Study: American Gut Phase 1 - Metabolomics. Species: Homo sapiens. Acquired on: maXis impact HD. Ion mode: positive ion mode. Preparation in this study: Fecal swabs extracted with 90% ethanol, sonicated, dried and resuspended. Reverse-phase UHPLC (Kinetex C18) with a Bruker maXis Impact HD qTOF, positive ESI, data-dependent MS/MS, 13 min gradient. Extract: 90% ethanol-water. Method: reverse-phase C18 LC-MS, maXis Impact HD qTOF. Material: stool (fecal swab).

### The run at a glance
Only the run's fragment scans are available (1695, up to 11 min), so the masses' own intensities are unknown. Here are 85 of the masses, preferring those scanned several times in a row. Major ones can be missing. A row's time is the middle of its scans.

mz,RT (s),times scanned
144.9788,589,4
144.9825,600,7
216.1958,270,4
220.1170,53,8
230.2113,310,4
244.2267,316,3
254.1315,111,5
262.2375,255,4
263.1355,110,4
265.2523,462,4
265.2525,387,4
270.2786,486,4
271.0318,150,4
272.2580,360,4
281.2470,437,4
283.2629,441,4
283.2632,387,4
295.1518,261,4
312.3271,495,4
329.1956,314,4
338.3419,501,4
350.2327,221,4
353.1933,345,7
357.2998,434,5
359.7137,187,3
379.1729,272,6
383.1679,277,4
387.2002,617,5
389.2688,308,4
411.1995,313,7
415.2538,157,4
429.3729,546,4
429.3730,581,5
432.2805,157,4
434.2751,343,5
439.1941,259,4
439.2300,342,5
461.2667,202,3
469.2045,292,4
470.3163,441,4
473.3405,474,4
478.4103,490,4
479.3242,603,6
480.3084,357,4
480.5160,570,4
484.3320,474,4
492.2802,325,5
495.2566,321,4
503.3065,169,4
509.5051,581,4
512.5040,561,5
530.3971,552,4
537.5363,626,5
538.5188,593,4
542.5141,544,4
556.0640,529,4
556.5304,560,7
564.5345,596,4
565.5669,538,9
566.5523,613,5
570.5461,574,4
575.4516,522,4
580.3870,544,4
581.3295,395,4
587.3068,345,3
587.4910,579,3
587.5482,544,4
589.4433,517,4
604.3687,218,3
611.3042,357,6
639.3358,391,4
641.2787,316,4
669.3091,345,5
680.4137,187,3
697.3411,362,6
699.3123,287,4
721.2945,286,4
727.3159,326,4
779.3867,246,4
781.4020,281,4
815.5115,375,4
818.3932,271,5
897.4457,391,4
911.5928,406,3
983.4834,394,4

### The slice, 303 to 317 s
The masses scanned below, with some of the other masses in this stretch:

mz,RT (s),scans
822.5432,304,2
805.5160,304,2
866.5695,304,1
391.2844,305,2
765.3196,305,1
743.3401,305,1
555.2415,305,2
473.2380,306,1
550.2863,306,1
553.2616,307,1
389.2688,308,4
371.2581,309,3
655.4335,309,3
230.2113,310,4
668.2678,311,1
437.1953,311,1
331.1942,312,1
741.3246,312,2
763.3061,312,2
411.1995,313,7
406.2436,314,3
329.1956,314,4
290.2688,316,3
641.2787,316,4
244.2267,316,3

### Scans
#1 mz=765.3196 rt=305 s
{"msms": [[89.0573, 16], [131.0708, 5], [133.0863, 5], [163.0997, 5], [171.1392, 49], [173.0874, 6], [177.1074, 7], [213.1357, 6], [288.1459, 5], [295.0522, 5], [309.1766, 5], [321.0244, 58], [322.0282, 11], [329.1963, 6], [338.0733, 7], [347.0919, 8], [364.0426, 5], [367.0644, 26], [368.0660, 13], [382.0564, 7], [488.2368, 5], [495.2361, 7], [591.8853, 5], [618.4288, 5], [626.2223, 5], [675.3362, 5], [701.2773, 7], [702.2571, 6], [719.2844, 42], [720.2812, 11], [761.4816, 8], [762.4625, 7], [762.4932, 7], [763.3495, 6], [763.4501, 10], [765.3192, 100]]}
Low-mass fragments fit 133.0863 C6H13O3+, 131.0708 C6H11O3+.

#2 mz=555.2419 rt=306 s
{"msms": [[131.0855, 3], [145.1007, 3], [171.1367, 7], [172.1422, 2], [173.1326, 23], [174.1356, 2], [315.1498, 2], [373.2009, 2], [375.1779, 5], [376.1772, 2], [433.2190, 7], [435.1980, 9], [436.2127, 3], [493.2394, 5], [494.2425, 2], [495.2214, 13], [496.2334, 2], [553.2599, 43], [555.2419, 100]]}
Tentative composition C25H40NaO12+. This scan alone may not settle the call. Estimated probability 0.73.
Annotated peaks: 131.0855 C10H11+ | 145.1007 C11H13+ | 171.1367 C10H19O2+ | 173.1326 C13H17+ | 373.2009 C22H29O5+ | 375.1779 C19H28NaO6+ (loss of C6H12O6) | 493.2394 C24H38NaO9+ (loss of CH2O3) | 555.2419 C25H40NaO12+ (precursor)

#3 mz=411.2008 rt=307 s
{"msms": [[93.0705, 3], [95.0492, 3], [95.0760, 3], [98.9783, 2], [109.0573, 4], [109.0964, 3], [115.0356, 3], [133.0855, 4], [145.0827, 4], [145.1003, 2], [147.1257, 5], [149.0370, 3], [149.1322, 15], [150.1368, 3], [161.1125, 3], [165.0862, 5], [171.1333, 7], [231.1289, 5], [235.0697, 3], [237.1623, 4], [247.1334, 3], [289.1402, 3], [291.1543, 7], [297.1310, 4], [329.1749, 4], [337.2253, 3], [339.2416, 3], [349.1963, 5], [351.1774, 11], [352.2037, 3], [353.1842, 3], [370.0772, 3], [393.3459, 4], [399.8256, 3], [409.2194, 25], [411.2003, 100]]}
Tentative composition C19H32NaO8+. This scan alone may not settle the call.

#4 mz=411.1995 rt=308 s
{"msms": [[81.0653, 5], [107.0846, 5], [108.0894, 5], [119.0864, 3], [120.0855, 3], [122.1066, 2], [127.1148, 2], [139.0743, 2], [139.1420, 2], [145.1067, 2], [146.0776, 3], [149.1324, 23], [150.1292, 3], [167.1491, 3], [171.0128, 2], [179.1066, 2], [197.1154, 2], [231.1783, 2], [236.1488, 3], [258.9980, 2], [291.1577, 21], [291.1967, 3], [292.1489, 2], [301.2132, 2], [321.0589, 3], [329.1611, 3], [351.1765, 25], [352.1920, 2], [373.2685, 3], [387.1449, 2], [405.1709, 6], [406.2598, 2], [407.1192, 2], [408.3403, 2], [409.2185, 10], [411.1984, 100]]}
Tentative composition C19H32NaO8+. Estimated probability 0.71.
Annotated peaks: 107.0846 C8H11+ | 139.0743 C8H11O2+ | 149.1324 C11H17+ | 179.1066 C11H15O2+ | 197.1154 C9H18NaO3+ | 291.1967 C18H27O3+ | 351.1765 C17H28NaO6+ (loss of C2H4O2) | 411.1984 C19H32NaO8+ (precursor)

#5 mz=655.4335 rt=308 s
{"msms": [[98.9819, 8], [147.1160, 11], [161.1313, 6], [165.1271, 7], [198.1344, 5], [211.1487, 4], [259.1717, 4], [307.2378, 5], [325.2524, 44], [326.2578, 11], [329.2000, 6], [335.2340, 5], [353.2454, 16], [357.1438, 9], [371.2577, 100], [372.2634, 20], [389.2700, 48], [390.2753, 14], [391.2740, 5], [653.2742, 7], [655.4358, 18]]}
Low-mass fragments fit 161.1313 C12H17+, 147.1160 C11H15+.

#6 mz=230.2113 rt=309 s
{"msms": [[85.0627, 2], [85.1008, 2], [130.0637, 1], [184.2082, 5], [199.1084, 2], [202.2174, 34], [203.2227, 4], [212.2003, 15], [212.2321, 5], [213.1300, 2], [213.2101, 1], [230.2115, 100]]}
C13H28NO2+; most likely C13H27NO2 as [M+H]+. No structure assigned. This scan alone may not settle the call. Estimated probability 0.85.
Annotated peaks: 85.1008 C6H13+ (loss of C7H15NO2) | 202.2174 C12H28NO+ (loss of CO) | 212.2003 C13H26NO+ (loss of H2O) | 230.2115 C13H28NO2+ (precursor)

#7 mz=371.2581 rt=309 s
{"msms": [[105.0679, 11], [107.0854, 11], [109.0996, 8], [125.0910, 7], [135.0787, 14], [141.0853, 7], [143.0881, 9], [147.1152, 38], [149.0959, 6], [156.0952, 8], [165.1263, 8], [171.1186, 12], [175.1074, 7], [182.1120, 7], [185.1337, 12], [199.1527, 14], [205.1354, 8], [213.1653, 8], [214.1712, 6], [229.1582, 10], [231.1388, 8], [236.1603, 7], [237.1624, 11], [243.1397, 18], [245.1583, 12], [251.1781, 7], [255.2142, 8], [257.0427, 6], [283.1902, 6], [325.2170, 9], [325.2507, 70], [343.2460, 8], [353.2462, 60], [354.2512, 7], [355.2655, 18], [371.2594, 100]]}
Composition C24H35O3+; not identified further.

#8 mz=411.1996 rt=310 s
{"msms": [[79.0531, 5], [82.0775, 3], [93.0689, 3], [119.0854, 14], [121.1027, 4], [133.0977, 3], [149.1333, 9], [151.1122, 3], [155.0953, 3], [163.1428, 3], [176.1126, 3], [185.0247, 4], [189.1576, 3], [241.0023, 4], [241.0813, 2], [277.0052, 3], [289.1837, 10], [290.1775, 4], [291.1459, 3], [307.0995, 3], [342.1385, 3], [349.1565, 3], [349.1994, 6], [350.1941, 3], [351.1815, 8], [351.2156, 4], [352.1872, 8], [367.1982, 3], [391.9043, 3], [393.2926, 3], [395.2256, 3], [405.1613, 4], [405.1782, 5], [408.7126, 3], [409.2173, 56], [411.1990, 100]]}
Tentative composition C19H32NaO8+. This scan alone may not settle the call.

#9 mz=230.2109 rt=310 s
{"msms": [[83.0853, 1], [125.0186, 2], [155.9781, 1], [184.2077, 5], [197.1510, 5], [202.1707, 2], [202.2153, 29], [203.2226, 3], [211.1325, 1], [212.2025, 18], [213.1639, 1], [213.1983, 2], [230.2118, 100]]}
Composition C13H28NO2+; not identified further. This scan alone may not settle the call.

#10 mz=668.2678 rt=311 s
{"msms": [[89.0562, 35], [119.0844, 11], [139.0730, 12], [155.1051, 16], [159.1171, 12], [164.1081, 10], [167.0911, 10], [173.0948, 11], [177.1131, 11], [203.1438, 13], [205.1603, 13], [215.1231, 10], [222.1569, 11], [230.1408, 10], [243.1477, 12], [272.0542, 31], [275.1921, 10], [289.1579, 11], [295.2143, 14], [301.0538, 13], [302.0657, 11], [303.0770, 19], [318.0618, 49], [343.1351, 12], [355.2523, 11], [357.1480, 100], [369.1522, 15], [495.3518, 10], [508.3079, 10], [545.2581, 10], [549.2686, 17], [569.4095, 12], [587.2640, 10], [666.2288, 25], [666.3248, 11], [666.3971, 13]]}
Low-mass fragments fit 159.1171 C12H15+.

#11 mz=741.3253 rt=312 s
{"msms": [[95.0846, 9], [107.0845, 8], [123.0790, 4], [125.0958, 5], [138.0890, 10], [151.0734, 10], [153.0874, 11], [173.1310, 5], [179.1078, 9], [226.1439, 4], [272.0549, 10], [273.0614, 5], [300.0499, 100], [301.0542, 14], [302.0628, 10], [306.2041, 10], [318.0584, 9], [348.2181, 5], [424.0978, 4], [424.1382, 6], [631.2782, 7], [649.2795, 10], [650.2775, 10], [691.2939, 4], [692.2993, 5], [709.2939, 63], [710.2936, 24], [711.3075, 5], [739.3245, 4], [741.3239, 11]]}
Low-mass fragments fit 107.0845 C8H11+, 95.0846 C7H11+.

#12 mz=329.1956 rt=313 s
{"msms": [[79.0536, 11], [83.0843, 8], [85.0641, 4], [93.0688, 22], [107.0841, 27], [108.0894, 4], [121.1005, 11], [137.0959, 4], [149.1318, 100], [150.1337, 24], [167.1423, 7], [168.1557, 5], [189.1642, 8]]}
C17H29O6+; most likely C17H28O6 as [M+H]+. No structure assigned. Estimated probability 0.88. Likely class: Carboxylic acids and derivatives.
Annotated peaks: 79.0536 C6H7+ | 85.0641 C5H9O+ | 93.0688 C7H9+ | 121.1005 C9H13+ | 137.0959 C9H13O+ (loss of C8H16O5) | 149.1318 C11H17+ (loss of C6H12O6) | 167.1423 C11H19O+ (loss of C6H10O5) | 189.1642 C14H21+ (loss of C3H8O6)

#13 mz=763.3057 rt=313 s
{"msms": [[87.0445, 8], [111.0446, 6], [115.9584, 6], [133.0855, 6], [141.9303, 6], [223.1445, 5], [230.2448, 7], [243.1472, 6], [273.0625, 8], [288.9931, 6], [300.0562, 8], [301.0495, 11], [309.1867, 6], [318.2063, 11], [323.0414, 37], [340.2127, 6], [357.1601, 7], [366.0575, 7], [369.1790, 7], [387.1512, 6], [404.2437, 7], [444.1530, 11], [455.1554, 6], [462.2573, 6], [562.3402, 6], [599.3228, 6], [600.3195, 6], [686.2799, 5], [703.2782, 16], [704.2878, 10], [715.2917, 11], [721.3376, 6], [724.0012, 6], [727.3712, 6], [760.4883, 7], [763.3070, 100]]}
Low-mass fragments fit 111.0446 C6H7O2+, 87.0445 C4H7O2+.

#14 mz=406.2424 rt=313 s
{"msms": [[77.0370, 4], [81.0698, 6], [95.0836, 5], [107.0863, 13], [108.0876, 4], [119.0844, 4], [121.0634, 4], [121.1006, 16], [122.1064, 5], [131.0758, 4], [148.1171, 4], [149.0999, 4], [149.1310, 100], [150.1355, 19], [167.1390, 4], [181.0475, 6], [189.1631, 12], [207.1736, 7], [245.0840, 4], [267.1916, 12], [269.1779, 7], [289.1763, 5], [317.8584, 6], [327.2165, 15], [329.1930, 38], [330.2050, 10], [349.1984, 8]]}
Tentative composition C19H36NO8+. This scan alone may not settle the call.

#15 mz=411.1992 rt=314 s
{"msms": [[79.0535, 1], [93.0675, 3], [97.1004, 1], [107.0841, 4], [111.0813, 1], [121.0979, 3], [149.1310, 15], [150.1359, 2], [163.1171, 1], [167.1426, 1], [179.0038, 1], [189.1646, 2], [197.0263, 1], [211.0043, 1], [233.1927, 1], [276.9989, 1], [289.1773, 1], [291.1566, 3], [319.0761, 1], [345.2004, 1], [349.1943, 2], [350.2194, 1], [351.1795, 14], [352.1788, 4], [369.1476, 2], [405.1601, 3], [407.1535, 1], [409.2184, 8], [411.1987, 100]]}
Composition C19H32NaO8+; not identified further. This scan alone may not settle the call.

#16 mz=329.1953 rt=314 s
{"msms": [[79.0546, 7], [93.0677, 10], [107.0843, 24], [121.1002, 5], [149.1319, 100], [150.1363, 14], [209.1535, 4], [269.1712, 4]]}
C17H29O6+; most likely C17H28O6 as [M+H]+. No structure assigned. Estimated probability 0.88. Likely class: Carboxylic acids and derivatives.
Annotated peaks: 79.0546 C6H7+ | 107.0843 C8H11+ | 121.1002 C9H13+ | 149.1319 C11H17+ (loss of C6H12O6) | 209.1535 C13H21O2+ (loss of C4H8O4)

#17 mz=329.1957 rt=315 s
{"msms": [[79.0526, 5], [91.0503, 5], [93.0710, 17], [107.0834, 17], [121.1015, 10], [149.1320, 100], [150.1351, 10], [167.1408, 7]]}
Composition C17H29O6+; not identified further. This scan alone may not settle the call. Estimated probability 0.91.
Annotated peaks: 121.1015 C9H13+ | 149.1320 C11H17+ (loss of C6H12O6)

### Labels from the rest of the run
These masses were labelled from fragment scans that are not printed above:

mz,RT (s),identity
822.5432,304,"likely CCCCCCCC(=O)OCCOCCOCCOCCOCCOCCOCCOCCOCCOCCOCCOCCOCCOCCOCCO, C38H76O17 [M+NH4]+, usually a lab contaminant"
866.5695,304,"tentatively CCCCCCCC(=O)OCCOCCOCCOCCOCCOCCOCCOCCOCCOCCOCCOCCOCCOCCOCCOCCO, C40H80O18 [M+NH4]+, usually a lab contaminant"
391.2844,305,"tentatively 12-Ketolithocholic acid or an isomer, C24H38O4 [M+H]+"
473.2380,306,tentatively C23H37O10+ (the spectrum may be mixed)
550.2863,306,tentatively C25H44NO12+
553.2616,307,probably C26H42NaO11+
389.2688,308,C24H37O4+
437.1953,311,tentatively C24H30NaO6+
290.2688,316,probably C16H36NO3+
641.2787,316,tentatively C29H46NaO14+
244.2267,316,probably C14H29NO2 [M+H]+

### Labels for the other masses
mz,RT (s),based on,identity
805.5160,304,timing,"probably [M+H]+ of the molecule that gives 822.5432 (C38H76O17), usually a lab contaminant"
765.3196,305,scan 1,no label
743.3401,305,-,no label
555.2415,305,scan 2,tentatively C25H40NaO12+
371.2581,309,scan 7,probably C24H35O3+
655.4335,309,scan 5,no label
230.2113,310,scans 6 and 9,probably C13H27NO2 [M+H]+
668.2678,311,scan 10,no label
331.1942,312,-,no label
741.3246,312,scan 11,no label
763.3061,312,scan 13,no label
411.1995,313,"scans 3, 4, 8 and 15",tentatively C19H32NaO8+
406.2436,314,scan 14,tentatively C19H36NO8+
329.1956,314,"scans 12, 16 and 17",probably C17H28O6 [M+H]+

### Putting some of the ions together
- At 304 s, 2 masses probably come from one molecule, likely CCCCCCCC(=O)OCCOCCOCCOCCOCCOCCOCCOCCOCCOCCOCCOCCOCCOCCOCCO (C38H76O17), usually a lab contaminant: 822.5432 [M+NH4]+ and 805.5160 [M+H]+.